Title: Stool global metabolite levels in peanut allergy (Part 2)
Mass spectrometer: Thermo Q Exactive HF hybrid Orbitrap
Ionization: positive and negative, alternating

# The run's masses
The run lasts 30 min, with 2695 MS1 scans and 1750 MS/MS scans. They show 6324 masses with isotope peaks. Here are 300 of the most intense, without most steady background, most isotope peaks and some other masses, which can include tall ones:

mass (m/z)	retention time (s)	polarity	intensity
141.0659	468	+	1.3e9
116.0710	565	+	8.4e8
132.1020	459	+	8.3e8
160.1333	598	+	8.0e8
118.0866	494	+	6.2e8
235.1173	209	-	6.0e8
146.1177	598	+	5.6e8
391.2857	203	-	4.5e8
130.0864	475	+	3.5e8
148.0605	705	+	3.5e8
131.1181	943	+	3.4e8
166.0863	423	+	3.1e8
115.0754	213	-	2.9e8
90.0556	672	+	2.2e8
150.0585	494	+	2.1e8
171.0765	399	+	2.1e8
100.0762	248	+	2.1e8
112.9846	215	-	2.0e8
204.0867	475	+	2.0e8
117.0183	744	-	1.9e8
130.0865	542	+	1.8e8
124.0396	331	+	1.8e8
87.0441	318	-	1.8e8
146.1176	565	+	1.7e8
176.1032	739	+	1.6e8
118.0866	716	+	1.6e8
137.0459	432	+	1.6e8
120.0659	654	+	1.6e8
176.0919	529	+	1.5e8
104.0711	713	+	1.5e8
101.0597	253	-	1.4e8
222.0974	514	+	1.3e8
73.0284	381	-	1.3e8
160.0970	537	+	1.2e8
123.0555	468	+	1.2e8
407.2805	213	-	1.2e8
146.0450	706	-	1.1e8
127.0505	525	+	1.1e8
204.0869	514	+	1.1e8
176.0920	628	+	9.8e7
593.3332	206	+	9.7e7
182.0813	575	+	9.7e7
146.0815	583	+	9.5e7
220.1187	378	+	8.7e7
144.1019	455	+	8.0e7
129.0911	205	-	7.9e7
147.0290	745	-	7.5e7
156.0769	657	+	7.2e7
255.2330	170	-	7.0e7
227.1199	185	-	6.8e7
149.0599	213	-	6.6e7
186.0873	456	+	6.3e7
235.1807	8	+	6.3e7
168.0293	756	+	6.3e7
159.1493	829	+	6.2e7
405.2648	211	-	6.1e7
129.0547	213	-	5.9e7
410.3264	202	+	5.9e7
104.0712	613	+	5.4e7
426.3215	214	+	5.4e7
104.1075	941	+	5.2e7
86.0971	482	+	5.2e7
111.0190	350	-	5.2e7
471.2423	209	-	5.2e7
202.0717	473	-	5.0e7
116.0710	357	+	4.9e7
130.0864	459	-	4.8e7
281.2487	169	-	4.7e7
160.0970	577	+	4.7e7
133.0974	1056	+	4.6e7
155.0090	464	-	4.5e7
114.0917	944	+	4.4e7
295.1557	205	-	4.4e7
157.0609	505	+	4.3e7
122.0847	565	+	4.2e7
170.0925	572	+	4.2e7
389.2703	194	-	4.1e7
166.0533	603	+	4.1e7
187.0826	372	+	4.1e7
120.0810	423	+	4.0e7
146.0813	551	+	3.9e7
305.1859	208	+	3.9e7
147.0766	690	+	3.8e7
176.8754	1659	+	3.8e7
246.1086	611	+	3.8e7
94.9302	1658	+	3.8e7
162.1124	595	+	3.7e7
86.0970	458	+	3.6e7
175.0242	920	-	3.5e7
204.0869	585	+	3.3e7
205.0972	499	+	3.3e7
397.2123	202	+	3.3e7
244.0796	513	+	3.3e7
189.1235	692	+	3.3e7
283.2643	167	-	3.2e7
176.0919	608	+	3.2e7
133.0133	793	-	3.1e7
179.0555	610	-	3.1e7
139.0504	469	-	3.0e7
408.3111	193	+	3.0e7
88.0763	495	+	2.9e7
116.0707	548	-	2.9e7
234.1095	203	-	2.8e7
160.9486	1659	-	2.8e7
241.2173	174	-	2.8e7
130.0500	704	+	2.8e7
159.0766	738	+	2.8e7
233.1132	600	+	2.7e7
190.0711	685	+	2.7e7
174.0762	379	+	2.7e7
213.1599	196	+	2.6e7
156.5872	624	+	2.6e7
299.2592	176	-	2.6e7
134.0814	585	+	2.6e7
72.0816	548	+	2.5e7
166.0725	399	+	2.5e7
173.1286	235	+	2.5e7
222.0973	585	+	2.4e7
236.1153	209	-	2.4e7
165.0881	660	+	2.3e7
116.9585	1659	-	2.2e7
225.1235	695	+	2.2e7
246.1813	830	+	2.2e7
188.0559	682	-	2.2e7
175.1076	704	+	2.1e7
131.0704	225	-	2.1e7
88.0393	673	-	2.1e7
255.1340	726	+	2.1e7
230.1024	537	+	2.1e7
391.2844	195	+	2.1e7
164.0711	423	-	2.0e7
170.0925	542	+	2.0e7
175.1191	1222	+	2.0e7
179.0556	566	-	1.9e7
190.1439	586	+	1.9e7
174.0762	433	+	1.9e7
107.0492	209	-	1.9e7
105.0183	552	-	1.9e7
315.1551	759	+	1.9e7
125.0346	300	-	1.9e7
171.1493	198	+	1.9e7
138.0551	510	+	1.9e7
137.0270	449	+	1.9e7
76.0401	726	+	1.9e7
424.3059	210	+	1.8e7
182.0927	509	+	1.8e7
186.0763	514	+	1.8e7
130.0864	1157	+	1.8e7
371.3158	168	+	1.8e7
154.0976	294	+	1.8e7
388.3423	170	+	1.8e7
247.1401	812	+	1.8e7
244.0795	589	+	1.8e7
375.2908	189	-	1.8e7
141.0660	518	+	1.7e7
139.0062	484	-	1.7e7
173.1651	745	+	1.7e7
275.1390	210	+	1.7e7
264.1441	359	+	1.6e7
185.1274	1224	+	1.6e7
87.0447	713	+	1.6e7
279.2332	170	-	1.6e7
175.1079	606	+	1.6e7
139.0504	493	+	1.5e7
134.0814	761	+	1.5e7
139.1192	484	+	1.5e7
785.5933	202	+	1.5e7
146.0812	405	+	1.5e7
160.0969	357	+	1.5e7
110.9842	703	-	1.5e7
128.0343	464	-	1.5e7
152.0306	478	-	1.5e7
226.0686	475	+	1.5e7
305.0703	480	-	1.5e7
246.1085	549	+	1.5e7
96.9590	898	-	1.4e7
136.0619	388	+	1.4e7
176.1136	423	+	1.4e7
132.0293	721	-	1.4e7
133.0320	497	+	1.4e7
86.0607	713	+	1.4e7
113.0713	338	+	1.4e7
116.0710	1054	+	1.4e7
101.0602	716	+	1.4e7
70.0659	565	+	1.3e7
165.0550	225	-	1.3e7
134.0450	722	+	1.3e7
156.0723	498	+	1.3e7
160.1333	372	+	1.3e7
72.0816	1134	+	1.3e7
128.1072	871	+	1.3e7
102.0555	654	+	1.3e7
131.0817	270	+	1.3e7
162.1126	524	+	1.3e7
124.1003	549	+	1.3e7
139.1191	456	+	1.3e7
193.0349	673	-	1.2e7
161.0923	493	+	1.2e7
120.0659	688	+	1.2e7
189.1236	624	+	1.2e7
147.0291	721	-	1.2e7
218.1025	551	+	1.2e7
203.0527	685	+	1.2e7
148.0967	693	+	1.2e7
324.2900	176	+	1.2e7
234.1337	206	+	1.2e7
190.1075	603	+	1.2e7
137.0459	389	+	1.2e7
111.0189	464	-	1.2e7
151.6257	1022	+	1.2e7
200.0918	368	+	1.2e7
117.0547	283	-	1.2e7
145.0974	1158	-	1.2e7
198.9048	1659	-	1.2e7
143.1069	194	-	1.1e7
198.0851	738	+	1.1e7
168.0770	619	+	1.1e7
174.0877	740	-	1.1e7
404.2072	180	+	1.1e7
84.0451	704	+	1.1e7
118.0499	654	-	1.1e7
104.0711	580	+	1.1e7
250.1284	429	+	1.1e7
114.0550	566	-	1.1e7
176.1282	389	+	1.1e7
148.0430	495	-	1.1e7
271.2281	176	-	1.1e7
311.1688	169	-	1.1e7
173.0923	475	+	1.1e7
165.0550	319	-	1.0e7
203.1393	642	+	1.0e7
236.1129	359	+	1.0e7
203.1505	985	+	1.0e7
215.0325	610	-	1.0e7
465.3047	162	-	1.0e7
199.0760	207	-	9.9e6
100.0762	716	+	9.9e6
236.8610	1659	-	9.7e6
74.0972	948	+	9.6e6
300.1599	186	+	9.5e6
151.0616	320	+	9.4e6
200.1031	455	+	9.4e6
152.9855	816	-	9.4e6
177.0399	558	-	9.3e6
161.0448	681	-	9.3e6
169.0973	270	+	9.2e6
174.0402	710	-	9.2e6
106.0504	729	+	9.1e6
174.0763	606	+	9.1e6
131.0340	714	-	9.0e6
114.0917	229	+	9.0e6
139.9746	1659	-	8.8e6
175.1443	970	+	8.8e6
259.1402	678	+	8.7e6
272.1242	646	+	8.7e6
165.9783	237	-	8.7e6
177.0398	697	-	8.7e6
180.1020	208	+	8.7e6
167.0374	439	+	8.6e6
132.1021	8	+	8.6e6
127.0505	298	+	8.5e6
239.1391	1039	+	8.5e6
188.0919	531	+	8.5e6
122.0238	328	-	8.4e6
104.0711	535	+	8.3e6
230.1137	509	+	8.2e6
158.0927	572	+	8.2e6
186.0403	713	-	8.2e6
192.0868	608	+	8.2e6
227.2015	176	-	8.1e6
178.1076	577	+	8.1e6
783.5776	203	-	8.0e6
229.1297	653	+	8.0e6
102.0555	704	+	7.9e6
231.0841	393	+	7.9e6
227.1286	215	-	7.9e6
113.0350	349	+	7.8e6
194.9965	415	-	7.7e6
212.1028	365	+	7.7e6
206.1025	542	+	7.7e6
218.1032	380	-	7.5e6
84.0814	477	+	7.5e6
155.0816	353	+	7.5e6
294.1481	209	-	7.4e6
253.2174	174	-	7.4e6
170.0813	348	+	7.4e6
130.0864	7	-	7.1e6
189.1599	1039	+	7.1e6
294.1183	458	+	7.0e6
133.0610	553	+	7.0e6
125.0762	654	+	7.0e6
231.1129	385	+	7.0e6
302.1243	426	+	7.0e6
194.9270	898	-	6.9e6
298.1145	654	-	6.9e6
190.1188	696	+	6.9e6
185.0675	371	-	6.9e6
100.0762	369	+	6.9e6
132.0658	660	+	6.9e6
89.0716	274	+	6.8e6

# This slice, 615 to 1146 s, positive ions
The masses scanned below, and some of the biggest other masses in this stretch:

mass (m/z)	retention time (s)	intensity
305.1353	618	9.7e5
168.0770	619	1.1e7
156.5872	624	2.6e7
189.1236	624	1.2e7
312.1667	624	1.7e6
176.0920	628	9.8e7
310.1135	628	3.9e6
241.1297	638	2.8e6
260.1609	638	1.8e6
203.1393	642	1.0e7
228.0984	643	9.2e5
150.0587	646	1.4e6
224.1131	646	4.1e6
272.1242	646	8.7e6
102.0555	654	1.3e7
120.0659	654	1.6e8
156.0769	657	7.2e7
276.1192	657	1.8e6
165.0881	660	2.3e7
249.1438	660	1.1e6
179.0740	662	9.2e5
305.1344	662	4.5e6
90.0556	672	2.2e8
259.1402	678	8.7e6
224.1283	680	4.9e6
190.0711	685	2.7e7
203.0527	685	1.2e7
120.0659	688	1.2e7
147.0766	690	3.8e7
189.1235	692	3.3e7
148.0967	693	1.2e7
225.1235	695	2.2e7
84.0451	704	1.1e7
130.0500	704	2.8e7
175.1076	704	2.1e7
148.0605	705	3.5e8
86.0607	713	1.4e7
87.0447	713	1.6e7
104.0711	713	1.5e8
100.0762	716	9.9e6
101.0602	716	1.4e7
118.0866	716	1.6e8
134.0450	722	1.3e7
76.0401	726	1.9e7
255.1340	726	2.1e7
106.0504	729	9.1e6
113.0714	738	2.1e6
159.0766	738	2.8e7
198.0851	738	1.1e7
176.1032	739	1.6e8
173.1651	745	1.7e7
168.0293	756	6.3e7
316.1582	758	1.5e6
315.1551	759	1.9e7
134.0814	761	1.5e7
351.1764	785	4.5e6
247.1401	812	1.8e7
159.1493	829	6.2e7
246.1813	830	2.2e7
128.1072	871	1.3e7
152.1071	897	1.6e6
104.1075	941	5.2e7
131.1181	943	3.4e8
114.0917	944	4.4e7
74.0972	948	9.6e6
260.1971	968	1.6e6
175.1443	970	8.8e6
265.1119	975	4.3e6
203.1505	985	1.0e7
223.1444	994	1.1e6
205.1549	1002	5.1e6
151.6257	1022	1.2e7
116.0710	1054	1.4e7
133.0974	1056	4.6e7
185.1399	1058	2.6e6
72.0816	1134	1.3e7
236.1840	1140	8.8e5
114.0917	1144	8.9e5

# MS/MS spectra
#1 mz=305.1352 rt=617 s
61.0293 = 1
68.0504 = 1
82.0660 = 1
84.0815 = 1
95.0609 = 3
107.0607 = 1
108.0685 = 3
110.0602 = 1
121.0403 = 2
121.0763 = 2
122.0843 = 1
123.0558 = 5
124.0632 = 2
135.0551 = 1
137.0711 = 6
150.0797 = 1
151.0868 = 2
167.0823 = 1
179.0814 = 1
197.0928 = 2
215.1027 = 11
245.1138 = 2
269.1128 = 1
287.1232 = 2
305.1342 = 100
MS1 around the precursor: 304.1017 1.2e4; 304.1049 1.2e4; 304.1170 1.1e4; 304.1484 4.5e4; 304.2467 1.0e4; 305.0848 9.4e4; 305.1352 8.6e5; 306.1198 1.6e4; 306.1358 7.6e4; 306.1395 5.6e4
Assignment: Ion formula probably C12H21N2O7+. Confidence 0.54. Class: Diazines.
Peaks:
- 61.0293 = C2H5O2+
- 68.0504 = C4H6N+
- 82.0660 = C5H8N+
- 84.0815 = C5H10N+
- 95.0609 = C5H7N2+
- 107.0607 = C6H7N2+
- 108.0685 = C6H8N2+•
- 110.0602 = C6H8NO+
- 121.0403 = C6H5N2O+
- 121.0763 = C7H9N2+
- 123.0558 = C6H7N2O+
- 124.0632 = C6H8N2O+•
- 135.0551 = C7H7N2O+
- 137.0711 = C7H9N2O+
- 150.0797 = C8H10N2O+•
- 151.0868 = C8H11N2O+
- 167.0823 = C8H11N2O2+
- 179.0814 = C9H11N2O2+
- 197.0928 = C9H13N2O3+
- 215.1027 = C9H15N2O4+ (loss of C3H6O3)
- 245.1138 = C10H17N2O5+ (loss of C2H4O2)
- 269.1128 = C12H17N2O5+ (loss of 2 H2O)
- 305.1342 = precursor
Chance of each structure for C12H20N2O7 [M+H]+:
- Deoxyfructosazine, OCC(O)C(O)Cc1cnc(C(O)C(O)C(O)CO)cn1 22%
- OCC(O)C(O)Cc1cncc(C(O)C(O)C(O)CO)n1 20%
- other 58%

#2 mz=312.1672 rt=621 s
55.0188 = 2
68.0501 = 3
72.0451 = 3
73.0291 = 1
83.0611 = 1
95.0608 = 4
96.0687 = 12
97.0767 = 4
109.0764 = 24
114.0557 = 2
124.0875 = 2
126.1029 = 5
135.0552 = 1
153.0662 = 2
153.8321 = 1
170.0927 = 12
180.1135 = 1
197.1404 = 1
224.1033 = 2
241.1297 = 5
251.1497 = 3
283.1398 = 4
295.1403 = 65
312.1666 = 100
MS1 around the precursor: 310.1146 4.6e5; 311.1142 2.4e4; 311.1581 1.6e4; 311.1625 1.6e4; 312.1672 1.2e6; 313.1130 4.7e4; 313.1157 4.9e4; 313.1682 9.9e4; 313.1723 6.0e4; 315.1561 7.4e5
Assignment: Ion C13H22N5O4+, likely [M+H]+ of C13H21N5O4; structure open. Confidence 0.96. Class: Peptidomimetics.
Peaks:
- 68.0501 = C4H6N+
- 72.0451 = C3H6NO+
- 95.0608 = C5H7N2+
- 97.0767 = C5H9N2+
- 109.0764 = C6H9N2+
- 126.1029 = C6H12N3+
- 170.0927 = C7H12N3O2+
- 241.1297 = C10H17N4O3+ (loss of C3H5NO)
- 283.1398 = C12H19N4O4+ (loss of CH3N)
- 295.1403 = C13H19N4O4+ (loss of NH3)
- 312.1666 = precursor
Chance of each structure for C13H21N5O4 [M+H]+:
- Cn1cncc1CC(NC(=O)CCNC(=O)CCN)C(=O)O (in silico) 21%
- other 79%

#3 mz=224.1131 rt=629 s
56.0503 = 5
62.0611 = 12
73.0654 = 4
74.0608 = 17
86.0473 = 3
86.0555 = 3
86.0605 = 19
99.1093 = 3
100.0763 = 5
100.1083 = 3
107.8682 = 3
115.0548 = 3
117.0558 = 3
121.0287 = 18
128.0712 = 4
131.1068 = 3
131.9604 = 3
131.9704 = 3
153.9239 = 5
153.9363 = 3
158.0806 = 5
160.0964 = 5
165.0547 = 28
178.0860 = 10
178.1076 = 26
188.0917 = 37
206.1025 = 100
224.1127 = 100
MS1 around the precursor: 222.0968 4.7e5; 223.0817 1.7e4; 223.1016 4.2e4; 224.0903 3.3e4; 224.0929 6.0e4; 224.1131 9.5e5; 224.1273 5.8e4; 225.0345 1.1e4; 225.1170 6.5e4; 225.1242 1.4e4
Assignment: Ion C8H18NO6+, likely [M+H]+ of C8H17NO6; structure open. Confidence 0.77.
Peaks:
- 56.0503 = C3H6N+
- 62.0611 = C2H8NO+
- 74.0608 = C3H8NO+
- 86.0605 = C4H8NO+
- 100.0763 = C5H10NO+
- 121.0287 = C7H5O2+
- 128.0712 = C6H10NO2+
- 158.0806 = C7H12NO3+
- 160.0964 = C7H14NO3+ (loss of CH2O2 + H2O)
- 178.1076 = C7H16NO4+ (loss of CH2O2)
- 188.0917 = C8H14NO4+ (loss of 2 H2O)
- 206.1025 = C8H16NO5+ (loss of H2O)
- 224.1127 = precursor

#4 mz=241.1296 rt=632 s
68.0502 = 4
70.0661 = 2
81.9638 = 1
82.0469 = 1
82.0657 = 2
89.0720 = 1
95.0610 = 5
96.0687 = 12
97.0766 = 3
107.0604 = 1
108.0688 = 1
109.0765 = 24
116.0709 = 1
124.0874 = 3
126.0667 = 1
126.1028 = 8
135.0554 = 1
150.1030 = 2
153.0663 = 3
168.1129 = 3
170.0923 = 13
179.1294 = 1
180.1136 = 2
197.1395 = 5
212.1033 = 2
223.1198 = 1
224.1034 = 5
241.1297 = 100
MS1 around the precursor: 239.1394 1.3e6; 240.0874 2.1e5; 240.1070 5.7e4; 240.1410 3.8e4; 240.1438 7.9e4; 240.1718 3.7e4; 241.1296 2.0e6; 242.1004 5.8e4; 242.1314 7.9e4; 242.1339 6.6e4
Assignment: Neutral formula C10H16N4O3 ([M+H]+); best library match Anserine, SMILES Cn1cncc1CC(N=C(O)CCN)C(=O)O. Stereochemistry is not determined. (Organic acids and derivatives > Peptidomimetics).
Peaks:
- 68.0502 = C4H6N+
- 82.0657 = C5H8N+
- 95.0610 = C5H7N2+ from *Cc1cncn1C
- 97.0766 = C5H9N2+ from *Cc1cncn1C
- 107.0604 = C6H7N2+
- 109.0765 = C6H9N2+
- 124.0874 = C6H10N3+
- 126.1028 = C6H12N3+
- 135.0554 = C7H7N2O+
- 150.1030 = C8H12N3+ (loss of C2H5NO3)
- 153.0663 = C7H9N2O2+ from *C(Cc1cncn1C)C(=O)O
- 168.1129 = C8H14N3O+ (loss of C2H3NO2)
- 170.0923 = C7H12N3O2+ (loss of C3H5NO)
- 179.1294 = C9H15N4+ (loss of CH2O3)
- 180.1136 = C9H14N3O+ (loss of CH3NO2)
- 197.1395 = C9H17N4O+ (loss of CO2)
- 212.1033 = C9H14N3O3+ (loss of CH3N)
- 224.1034 = C10H14N3O3+ (loss of NH3)
- 241.1297 = precursor

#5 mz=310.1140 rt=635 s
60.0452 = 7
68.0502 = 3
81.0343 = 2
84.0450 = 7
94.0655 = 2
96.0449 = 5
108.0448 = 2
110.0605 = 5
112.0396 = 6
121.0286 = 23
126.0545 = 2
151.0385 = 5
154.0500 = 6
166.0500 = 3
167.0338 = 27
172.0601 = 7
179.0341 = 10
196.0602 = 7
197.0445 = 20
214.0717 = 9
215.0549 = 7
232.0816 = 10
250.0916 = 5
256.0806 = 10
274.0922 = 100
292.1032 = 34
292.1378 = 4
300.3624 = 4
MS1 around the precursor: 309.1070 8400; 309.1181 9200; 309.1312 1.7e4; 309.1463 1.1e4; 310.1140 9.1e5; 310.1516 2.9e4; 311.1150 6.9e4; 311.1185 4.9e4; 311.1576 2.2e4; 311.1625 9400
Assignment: Putatively N-acetylneuraminate (C11H19NO9, [M+H]+): CC(=O)NC1C(O)CC(O)(C(=O)O)OC1C(O)C(O)CO Alternative with the same formula: Aceneuramic acid (CC(=O)NC(C(O)CC(=O)C(=O)O)C(O)C(O)C(O)CO). Belongs to Organooxygen compounds.
Peaks:
- 60.0452 = C2H6NO+
- 68.0502 = C4H6N+
- 81.0343 = C5H5O+
- 84.0450 = C4H6NO+
- 96.0449 = C5H6NO+
- 108.0448 = C6H6NO+
- 110.0605 = C6H8NO+
- 112.0396 = C5H6NO2+
- 121.0286 = C7H5O2+
- 126.0545 = C6H8NO2+
- 151.0385 = C8H7O3+
- 154.0500 = C7H8NO3+
- 166.0500 = C8H8NO3+
- 167.0338 = C8H7O4+
- 172.0601 = C7H10NO4+
- 179.0341 = C9H7O4+
- 196.0602 = C9H10NO4+
- 197.0445 = C9H9O5+
- 214.0717 = C9H12NO5+
- 215.0549 = C9H11O6+
- 232.0816 = C9H14NO6+ (loss of C2H6O3)
- 274.0922 = C11H16NO7+ (loss of 2 H2O)
- 292.1032 = C11H18NO8+ (loss of H2O)

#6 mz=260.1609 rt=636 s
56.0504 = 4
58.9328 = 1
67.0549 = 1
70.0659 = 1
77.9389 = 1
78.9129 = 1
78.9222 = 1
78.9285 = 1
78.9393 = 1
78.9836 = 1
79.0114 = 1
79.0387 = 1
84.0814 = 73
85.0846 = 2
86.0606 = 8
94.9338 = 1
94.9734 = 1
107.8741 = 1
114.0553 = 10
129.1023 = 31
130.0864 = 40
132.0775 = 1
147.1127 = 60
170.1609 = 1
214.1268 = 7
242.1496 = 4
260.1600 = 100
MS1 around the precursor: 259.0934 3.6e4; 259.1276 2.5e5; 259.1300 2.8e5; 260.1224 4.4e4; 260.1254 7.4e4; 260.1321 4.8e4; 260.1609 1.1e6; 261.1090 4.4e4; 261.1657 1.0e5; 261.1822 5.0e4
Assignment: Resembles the [M+H]+ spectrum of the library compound (NC(CCCCNC(=O)CCC(N)C(=O)O)C(=O)O, m/z 276.1554); the precursor differs by -O. 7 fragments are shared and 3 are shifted. So [M+H]+ of C11H21N3O4. Likely change: one oxygen fewer (a deoxy form). The link is tentative.
Peaks:
- 56.0504 = C3H6N+
- 70.0659 = C4H8N+
- 84.0814 = C5H10N+
- 86.0606 = C4H8NO+
- 114.0553 = C5H8NO2+
- 129.1023 = C6H13N2O+
- 130.0864 = C6H12NO2+
- 147.1127 = C6H15N2O2+
- 242.1496 = C11H20N3O3+ (loss of H2O)
- 260.1600 = precursor

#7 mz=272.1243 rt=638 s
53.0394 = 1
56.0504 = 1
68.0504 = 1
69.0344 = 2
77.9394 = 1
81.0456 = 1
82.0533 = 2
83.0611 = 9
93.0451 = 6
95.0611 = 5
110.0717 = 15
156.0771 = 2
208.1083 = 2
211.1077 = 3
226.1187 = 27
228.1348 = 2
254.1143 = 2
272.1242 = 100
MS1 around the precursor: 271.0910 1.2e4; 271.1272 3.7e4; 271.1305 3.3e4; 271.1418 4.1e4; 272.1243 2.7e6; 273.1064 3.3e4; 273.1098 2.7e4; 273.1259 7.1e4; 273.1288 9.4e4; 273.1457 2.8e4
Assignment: The ion is C11H18N3O5+. Confidence 0.99. Class: Carboxylic acids and derivatives.
Peaks:
- 56.0504 = C3H6N+
- 69.0344 = C4H5O+
- 81.0456 = C4H5N2+
- 83.0611 = C4H7N2+
- 93.0451 = C5H5N2+
- 95.0611 = C5H7N2+
- 110.0717 = C5H8N3+
- 156.0771 = C6H10N3O2+
- 208.1083 = C10H14N3O2+ (loss of CH2O2 + H2O)
- 211.1077 = C10H15N2O3+ (loss of CH3NO2)
- 226.1187 = C10H16N3O3+ (loss of CH2O2)
- 228.1348 = C10H18N3O3+ (loss of CO2)
- 254.1143 = C11H16N3O4+ (loss of H2O)
- 272.1242 = precursor

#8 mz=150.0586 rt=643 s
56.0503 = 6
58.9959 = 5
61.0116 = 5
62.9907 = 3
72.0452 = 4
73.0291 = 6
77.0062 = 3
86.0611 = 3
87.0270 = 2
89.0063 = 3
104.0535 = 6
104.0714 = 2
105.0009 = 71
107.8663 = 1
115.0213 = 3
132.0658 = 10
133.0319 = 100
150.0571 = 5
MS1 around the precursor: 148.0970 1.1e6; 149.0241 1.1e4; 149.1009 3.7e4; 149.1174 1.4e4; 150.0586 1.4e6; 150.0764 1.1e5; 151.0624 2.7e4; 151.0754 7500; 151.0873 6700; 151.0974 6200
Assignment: The ion is C5H12NO2S+. Confidence 1.00. Class: Carboxylic acids and derivatives.
Peaks:
- 56.0503 = C3H6N+ (loss of C2H6O2S)
- 58.9959 = C2H3S+ (loss of C3H9NO2)
- 61.0116 = C2H5S+ (loss of C3H7NO2)
- 72.0452 = C3H6NO+ (loss of C2H6OS)
- 73.0291 = C3H5O2+ (loss of C2H7NS)
- 104.0535 = C4H10NS+ (loss of CH2O2)
- 105.0009 = C3H5O2S+ (loss of C2H7N)
- 133.0319 = C5H9O2S+ (loss of NH3)
- 150.0571 = precursor

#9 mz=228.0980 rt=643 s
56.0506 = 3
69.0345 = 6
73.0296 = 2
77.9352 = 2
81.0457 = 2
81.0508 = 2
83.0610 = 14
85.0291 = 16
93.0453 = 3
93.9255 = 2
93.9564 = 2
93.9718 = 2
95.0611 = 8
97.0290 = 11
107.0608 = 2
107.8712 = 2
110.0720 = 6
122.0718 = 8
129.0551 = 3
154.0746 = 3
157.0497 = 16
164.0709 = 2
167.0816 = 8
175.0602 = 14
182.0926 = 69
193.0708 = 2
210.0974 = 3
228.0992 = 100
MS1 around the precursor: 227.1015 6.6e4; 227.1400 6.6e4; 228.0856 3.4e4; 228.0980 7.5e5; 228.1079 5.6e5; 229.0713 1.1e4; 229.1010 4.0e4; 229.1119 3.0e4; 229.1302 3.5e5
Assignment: Ion C9H14N3O4+, likely [M+H]+ of C9H13N3O4; structure open. Confidence 0.98. Class: Carboxylic acids and derivatives.
Peaks:
- 69.0345 = C4H5O+
- 83.0610 = C4H7N2+
- 85.0291 = C4H5O2+
- 95.0611 = C5H7N2+
- 97.0290 = C5H5O2+
- 110.0720 = C5H8N3+
- 122.0718 = C6H8N3+
- 157.0497 = C7H9O4+ (loss of C2H5N3)
- 167.0816 = C8H11N2O2+ (loss of CH3NO2)
- 182.0926 = C8H12N3O2+ (loss of CH2O2)
- 228.0992 = precursor
Chance of each structure for C9H13N3O4 [M+H]+:
- COCC(=O)NC(Cc1cnc[nH]1)C(=O)O 29%
- O=C(O)CCNC(Cc1cnc[nH]1)C(=O)O (in silico) 14%
- other 57%

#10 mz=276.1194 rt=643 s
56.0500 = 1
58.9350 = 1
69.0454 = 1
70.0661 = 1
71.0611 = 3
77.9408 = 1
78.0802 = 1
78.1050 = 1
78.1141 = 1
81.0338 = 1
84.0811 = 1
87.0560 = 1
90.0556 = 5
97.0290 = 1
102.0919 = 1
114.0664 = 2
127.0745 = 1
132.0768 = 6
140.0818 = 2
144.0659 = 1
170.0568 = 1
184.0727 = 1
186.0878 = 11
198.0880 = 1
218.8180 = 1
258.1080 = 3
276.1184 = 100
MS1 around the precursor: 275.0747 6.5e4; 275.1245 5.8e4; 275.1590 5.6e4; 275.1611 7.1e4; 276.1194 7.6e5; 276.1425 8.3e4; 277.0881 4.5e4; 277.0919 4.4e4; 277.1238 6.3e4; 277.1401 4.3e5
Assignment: Ion formula probably C10H18N3O6+. Confidence 0.80.
Peaks:
- 56.0500 = C3H6N+
- 69.0454 = C3H5N2+
- 70.0661 = C4H8N+
- 71.0611 = C3H7N2+
- 81.0338 = C5H5O+
- 84.0811 = C5H10N+
- 87.0560 = C3H7N2O+
- 90.0556 = C3H8NO2+
- 97.0290 = C5H5O2+
- 102.0919 = C5H12NO+
- 114.0664 = C4H8N3O+
- 132.0768 = C4H10N3O2+
- 140.0818 = C6H10N3O+
- 144.0659 = C6H10NO3+
- 170.0568 = C6H8N3O3+
- 186.0878 = C7H12N3O3+ (loss of C3H6O3)
- 198.0880 = C8H12N3O3+ (loss of C2H6O3)
- 258.1080 = C10H16N3O5+ (loss of H2O)
- 276.1184 = precursor

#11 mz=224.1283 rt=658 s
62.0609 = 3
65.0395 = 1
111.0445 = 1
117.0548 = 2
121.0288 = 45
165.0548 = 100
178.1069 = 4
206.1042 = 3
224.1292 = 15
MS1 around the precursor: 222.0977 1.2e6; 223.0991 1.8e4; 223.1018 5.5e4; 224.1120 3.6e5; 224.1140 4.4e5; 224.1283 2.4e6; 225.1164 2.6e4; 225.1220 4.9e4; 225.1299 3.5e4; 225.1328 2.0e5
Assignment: [M]+ of C12H18NO3; best candidate, uncertain: 4-Hydroxybenzoylcholine, C[N+](C)(C)CCOC(=O)c1ccc(O)cc1. Confidence 0.58. Class: Benzene and substituted derivatives.
Peaks:
- 121.0288 = C7H5O2+
- 165.0548 = C9H9O3+ (loss of C3H9N)
- 224.1292 = precursor
Chance of each structure for C12H18NO3 [M]+:
- 4-Hydroxybenzoylcholine, C[N+](C)(C)CCOC(=O)c1ccc(O)cc1 58%
- other 42%

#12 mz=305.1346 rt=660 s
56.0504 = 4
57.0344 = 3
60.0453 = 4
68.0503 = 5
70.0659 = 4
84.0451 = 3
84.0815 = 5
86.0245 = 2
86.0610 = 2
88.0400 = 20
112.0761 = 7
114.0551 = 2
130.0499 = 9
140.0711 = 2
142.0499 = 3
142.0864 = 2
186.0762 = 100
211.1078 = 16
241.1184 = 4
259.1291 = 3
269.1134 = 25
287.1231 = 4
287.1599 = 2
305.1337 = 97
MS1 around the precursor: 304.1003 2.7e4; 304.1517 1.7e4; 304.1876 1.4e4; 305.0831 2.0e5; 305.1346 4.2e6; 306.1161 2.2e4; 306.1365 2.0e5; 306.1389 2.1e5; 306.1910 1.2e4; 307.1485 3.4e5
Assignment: Ion C12H21N2O7+, likely [M+H]+ of C12H20N2O7; structure open. Confidence 0.89. Class: Carboxylic acids and derivatives.
Peaks:
- 56.0504 = C3H6N+
- 60.0453 = C2H6NO+
- 68.0503 = C4H6N+
- 70.0659 = C4H8N+
- 84.0815 = C5H10N+
- 88.0400 = C3H6NO2+
- 112.0761 = C6H10NO+
- 130.0499 = C5H8NO3+
- 186.0762 = C8H12NO4+
- 211.1078 = C10H15N2O3+ (loss of C2H6O4)
- 241.1184 = C11H17N2O4+ (loss of CH2O2 + H2O)
- 269.1134 = C12H17N2O5+ (loss of 2 H2O)
- 305.1337 = precursor

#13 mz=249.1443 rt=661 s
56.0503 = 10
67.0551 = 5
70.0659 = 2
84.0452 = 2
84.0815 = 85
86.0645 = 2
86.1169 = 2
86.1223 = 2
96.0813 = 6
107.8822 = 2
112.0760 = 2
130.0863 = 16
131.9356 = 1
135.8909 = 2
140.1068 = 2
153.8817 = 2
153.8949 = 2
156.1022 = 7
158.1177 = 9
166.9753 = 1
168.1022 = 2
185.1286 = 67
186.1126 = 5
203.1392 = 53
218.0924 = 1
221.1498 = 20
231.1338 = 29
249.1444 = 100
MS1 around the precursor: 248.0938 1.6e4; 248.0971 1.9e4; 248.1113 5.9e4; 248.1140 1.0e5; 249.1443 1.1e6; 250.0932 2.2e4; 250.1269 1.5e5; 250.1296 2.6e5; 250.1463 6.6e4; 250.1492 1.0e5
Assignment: Ion C10H21N2O5+, likely [M+H]+ of C10H20N2O5; structure open. Confidence 0.98. Class: Carboxylic acids and derivatives.
Peaks:
- 56.0503 = C3H6N+
- 67.0551 = C5H7+
- 84.0815 = C5H10N+
- 96.0813 = C6H10N+
- 130.0863 = C6H12NO2+
- 156.1022 = C8H14NO2+ (loss of C2H7NO3)
- 158.1177 = C8H16NO2+ (loss of C2H5NO3)
- 185.1286 = C9H17N2O2+ (loss of CH2O2 + H2O)
- 186.1126 = C9H16NO3+ (loss of CH5NO2)
- 203.1392 = C9H19N2O3+ (loss of CH2O2)
- 221.1498 = C9H21N2O4+ (loss of CO)
- 231.1338 = C10H19N2O4+ (loss of H2O)
- 249.1444 = precursor

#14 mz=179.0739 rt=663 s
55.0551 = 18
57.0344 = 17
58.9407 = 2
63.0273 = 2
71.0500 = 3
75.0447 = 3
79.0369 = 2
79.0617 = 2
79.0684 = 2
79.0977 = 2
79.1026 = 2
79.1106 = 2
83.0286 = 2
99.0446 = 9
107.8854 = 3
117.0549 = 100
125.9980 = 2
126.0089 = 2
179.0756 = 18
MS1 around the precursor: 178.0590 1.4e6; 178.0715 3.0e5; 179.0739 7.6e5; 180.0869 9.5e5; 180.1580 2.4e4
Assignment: C7H15O3S, seen as [M]+; assigned to (4-carboxy-3-hydroxybutyl)-dimethylsulfanium, C[S+](C)CCC(O)CC(=O)O. Confidence 0.98. Class: Hydroxy acids and derivatives.
Peaks:
- 55.0551 = C4H7+
- 57.0344 = C3H5O+
- 99.0446 = C5H7O2+
- 117.0549 = C5H9O3+ from *CCC(O)CC(=O)O
- 179.0756 = precursor
Chance of each structure for C7H15O3S [M]+:
- (4-carboxy-3-hydroxybutyl)-dimethylsulfanium, C[S+](C)CCC(O)CC(=O)O 98%
- other 2%

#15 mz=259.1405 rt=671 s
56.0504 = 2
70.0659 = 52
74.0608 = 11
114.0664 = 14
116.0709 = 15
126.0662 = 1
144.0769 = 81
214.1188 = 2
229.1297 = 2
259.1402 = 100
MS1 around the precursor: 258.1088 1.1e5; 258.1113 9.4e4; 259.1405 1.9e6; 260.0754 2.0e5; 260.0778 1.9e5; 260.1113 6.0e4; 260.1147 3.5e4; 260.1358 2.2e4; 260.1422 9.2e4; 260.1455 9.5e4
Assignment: Ion C10H19N4O4+, likely [M+H]+ of C10H18N4O4; structure open. Confidence 0.82. Class: Carboxylic acids and derivatives.
Peaks:
- 70.0659 = C4H8N+
- 74.0608 = C3H8NO+
- 114.0664 = C4H8N3O+
- 116.0709 = C5H10NO2+
- 144.0769 = C5H10N3O2+
- 259.1402 = precursor
Chance of each structure for C10H18N4O4 [M+H]+:
- CC1(CO)NC(=NCCCC(N)C(=O)O)NC1=O 20%
- NC(CCCN=C1NC(=O)C(CCO)N1)C(=O)O 8%
- other 72%

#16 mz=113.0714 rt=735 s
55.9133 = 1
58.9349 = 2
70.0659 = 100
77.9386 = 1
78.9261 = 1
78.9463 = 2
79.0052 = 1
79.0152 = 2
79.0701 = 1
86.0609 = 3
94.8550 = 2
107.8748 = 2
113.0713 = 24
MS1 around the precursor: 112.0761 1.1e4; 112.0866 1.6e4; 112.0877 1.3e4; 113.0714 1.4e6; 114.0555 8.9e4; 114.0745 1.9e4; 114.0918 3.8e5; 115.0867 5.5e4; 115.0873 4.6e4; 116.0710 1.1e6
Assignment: Ion formula probably C5H9N2O+. A better scan would help confirm this. Confidence 0.82.
Peaks:
- 70.0659 = C4H8N+ (loss of HNCO)
- 113.0713 = precursor

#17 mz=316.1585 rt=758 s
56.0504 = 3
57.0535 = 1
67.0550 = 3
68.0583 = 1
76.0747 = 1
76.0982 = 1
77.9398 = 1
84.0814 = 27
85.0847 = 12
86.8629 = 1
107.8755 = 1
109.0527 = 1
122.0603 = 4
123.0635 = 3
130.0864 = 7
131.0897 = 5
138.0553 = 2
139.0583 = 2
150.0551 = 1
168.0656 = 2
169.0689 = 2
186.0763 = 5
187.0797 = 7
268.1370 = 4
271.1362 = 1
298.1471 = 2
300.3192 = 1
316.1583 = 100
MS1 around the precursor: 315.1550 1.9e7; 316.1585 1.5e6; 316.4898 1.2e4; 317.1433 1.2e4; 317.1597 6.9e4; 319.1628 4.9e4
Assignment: The ion is C14H23N2O6+. Confidence 0.95. Class: Carboxylic acids and derivatives. The selected precursor is its M+1 isotope peak.

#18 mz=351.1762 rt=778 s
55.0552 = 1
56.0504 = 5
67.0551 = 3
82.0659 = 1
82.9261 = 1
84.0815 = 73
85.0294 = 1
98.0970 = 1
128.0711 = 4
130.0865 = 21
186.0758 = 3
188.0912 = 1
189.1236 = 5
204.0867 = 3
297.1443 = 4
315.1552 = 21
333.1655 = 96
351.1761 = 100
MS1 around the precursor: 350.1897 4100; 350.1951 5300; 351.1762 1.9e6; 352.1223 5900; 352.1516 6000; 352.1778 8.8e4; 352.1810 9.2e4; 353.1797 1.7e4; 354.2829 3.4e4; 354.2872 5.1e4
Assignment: Ion C14H27N2O8+, likely [M+H]+ of C14H26N2O8; structure open. Confidence 0.90. Class: Carboxylic acids and derivatives.
Peaks:
- 56.0504 = C3H6N+
- 84.0815 = C5H10N+
- 130.0865 = C6H12NO2+
- 189.1236 = C8H17N2O3+
- 297.1443 = C14H21N2O5+ (loss of 3 H2O)
- 315.1552 = C14H23N2O6+ (loss of 2 H2O)
- 333.1655 = C14H25N2O7+ (loss of H2O)
- 351.1761 = precursor

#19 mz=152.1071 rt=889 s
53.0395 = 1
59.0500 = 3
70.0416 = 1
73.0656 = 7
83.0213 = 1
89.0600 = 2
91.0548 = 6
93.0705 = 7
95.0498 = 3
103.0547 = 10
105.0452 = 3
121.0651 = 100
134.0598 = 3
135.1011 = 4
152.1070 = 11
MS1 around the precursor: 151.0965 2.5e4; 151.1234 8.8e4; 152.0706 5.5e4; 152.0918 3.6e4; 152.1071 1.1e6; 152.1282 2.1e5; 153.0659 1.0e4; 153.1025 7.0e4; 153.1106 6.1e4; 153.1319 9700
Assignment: N-Methyltyramine, C9H13NO, [M+H]+, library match (level 2). SMILES CNCCc1ccc(O)cc1. Compound class: Benzene and substituted derivatives.
Peaks:
- 91.0548 = C7H7+ benzyl/tropylium
- 93.0705 = C7H9+ (loss of C2H5NO)
- 95.0498 = C6H7O+ from *c1ccc(O)cc1
- 103.0547 = C8H7+
- 121.0651 = C8H9O+ (loss of CH5N)
- 152.1070 = precursor

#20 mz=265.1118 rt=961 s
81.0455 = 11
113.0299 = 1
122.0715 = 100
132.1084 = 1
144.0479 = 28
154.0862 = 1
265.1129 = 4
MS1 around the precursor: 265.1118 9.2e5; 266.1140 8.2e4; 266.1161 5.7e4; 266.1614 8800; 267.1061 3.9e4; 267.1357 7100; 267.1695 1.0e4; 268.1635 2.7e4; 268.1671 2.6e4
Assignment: The ion is C12H17N4OS+. Confidence 1.00. Class: Diazines.
Peaks:
- 81.0455 = C4H5N2+
- 122.0715 = C6H8N3+
- 144.0479 = C6H10NOS+
- 265.1129 = precursor

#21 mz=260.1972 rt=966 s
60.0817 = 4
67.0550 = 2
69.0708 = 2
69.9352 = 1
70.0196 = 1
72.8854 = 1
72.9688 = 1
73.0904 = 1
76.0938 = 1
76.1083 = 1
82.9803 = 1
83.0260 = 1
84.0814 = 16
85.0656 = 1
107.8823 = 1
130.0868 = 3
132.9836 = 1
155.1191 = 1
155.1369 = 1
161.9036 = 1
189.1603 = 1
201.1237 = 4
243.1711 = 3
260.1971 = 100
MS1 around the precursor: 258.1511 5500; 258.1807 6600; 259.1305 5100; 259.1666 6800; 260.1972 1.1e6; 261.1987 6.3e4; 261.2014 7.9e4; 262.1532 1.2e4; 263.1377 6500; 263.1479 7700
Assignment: The ion is C12H26N3O3+. Confidence 0.99. Class: Carboxylic acids and derivatives.
Peaks:
- 60.0817 = C3H10N+
- 67.0550 = C5H7+
- 69.0708 = C5H9+
- 84.0814 = C5H10N+
- 85.0656 = C5H9O+
- 130.0868 = C6H12NO2+
- 155.1191 = C8H15N2O+
- 189.1603 = C9H21N2O2+ (loss of C3H5NO)
- 201.1237 = C9H17N2O3+ (loss of C3H9N)
- 243.1711 = C12H23N2O3+ (loss of NH3)
- 260.1971 = precursor

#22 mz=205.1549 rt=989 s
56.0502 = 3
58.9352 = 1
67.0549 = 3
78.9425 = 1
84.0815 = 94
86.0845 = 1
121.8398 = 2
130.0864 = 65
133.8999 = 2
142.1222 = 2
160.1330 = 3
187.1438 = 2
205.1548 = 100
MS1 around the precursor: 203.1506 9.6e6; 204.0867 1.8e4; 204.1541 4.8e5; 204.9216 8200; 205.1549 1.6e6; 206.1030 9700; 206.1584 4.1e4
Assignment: Ion C9H21N2O3+, likely [M+H]+ of C9H20N2O3; structure open. Confidence 0.99. Class: Carboxylic acids and derivatives.
Peaks:
- 84.0815 = C5H10N+
- 130.0864 = C6H12NO2+ (loss of C3H9NO)
- 205.1548 = precursor

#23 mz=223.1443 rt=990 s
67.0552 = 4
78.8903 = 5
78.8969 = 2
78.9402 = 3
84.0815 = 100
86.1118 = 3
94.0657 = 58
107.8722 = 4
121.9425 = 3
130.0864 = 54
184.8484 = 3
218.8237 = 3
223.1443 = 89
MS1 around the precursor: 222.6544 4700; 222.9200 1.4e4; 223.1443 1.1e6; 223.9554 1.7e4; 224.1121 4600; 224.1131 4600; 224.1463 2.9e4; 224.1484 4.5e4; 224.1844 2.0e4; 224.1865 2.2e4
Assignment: The ion is C12H19N2O2+. Confidence 1.00. Class: Carboxylic acids and derivatives.
Peaks:
- 84.0815 = C5H10N+
- 94.0657 = C6H8N+
- 130.0864 = C6H12NO2+ (loss of C6H7N)
- 223.1443 = precursor

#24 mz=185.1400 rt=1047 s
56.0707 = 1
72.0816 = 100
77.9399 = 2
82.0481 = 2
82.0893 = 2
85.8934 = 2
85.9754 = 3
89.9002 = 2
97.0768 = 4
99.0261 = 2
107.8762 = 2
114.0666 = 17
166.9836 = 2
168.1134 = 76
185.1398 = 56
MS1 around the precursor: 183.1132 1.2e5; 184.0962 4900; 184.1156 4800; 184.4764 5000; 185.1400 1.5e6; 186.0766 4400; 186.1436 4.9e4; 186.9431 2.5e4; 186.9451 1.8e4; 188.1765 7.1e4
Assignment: Ion C8H17N4O+, likely [M+H]+ of C8H16N4O; structure open. Confidence 0.94.
Peaks:
- 72.0816 = C4H10N+
- 114.0666 = C4H8N3O+ (loss of C4H9N)
- 168.1134 = C8H14N3O+ (loss of NH3)
- 185.1398 = precursor

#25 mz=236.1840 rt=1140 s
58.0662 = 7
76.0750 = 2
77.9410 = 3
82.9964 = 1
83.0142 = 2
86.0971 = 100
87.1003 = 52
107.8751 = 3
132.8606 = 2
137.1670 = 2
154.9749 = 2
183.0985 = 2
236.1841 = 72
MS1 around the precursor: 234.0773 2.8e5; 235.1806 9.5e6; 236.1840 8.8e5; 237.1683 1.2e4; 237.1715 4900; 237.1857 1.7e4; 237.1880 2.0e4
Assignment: Ion C14H23N2O+, likely [M+H]+ of C14H22N2O; structure open. The selected precursor is its M+1 isotope peak. Confidence 0.92.

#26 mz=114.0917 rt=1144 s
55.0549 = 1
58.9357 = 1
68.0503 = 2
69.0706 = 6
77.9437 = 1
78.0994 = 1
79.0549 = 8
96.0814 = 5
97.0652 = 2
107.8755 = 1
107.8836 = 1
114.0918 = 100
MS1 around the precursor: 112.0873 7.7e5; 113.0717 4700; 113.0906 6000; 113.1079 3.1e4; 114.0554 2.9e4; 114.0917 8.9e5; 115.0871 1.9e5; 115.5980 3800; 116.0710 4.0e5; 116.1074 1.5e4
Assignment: The ion is C6H12NO+. Possibly formed in the source. Confidence 1.00.
Peaks:
- 55.0549 = C4H7+ (loss of C2H5NO)
- 68.0503 = C4H6N+ (loss of C2H6O)
- 69.0706 = C5H9+ (loss of CH3NO)
- 79.0549 = C6H7+ (loss of H2O + NH3)
- 96.0814 = C6H10N+ (loss of H2O)
- 97.0652 = C6H9O+ (loss of NH3)
- 114.0918 = precursor

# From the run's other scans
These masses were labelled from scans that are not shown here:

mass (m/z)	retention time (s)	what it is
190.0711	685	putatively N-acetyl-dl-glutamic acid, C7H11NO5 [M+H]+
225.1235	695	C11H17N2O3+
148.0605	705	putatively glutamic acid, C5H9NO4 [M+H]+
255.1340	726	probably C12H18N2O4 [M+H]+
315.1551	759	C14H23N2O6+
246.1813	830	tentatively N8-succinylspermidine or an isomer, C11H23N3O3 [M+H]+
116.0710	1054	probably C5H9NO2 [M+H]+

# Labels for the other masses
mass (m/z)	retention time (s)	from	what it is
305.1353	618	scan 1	tentatively C12H21N2O7+
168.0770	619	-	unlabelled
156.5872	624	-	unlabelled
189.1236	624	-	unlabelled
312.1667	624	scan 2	probably C13H21N5O4 [M+H]+
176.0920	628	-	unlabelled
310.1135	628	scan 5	putatively N-acetylneuraminate or an isomer, C11H19NO9 [M+H]+
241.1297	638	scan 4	putatively Anserine, C10H16N4O3 [M+H]+
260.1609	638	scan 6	probably C11H21N3O4 [M+H]+
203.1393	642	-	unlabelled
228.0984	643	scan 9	probably C9H13N3O4 [M+H]+
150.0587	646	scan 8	C5H12NO2S+
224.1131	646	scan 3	probably C8H17NO6 [M+H]+
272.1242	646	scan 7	C11H18N3O5+
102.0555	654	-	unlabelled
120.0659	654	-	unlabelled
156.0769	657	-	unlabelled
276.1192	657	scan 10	tentatively C10H18N3O6+
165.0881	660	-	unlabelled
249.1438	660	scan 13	probably C10H20N2O5 [M+H]+
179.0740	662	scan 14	(4-carboxy-3-hydroxybutyl)-dimethylsulfanium, C7H15O3S [M]+
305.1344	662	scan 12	probably C12H20N2O7 [M+H]+
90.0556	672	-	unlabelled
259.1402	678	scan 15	probably C10H18N4O4 [M+H]+
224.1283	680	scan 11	tentatively 4-Hydroxybenzoylcholine, C12H18NO3 [M]+
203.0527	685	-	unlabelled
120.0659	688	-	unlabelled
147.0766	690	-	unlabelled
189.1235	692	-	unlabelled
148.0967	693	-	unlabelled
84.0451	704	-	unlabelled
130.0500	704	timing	probably [M+H-H2O]+ of the molecule that gives 148.0605 (putatively glutamic acid)
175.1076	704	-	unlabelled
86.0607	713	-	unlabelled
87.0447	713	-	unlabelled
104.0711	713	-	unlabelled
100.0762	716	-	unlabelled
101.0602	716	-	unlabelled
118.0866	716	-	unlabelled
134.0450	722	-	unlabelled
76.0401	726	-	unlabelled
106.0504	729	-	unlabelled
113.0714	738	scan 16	tentatively C5H9N2O+
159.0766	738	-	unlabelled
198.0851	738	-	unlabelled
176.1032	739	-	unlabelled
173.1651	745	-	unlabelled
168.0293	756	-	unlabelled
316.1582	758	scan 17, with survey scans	probably an isotope peak of 315.1551
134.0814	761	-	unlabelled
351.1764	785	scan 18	probably C14H26N2O8 [M+H]+
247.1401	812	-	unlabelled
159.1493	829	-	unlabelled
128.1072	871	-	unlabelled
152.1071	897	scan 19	putatively N-Methyltyramine, C9H13NO [M+H]+
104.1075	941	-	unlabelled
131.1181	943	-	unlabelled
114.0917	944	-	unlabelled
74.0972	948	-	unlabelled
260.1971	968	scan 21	C12H26N3O3+
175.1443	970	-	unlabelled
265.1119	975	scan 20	C12H17N4OS+
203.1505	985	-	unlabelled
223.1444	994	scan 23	C12H19N2O2+
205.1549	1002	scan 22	probably C9H20N2O3 [M+H]+
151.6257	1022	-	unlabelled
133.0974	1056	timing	probably [M+NH4]+ of the molecule that gives 116.0710 (C5H9NO2)
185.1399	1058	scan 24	probably C8H16N4O [M+H]+
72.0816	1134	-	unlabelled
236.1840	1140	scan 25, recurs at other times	perhaps an isotope peak of C14H23N2O+ (perhaps background, or a peak's tail)
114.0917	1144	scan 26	C6H12NO+

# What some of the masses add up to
- At 705 s, 2 masses probably come from one molecule, putatively glutamic acid (C5H9NO4): 148.0605 [M+H]+ and 130.0500 [M+H-H2O]+.
- At 1054 s, 2 masses probably come from one molecule, C5H9NO2: 116.0710 [M+H]+ and 133.0974 [M+NH4]+.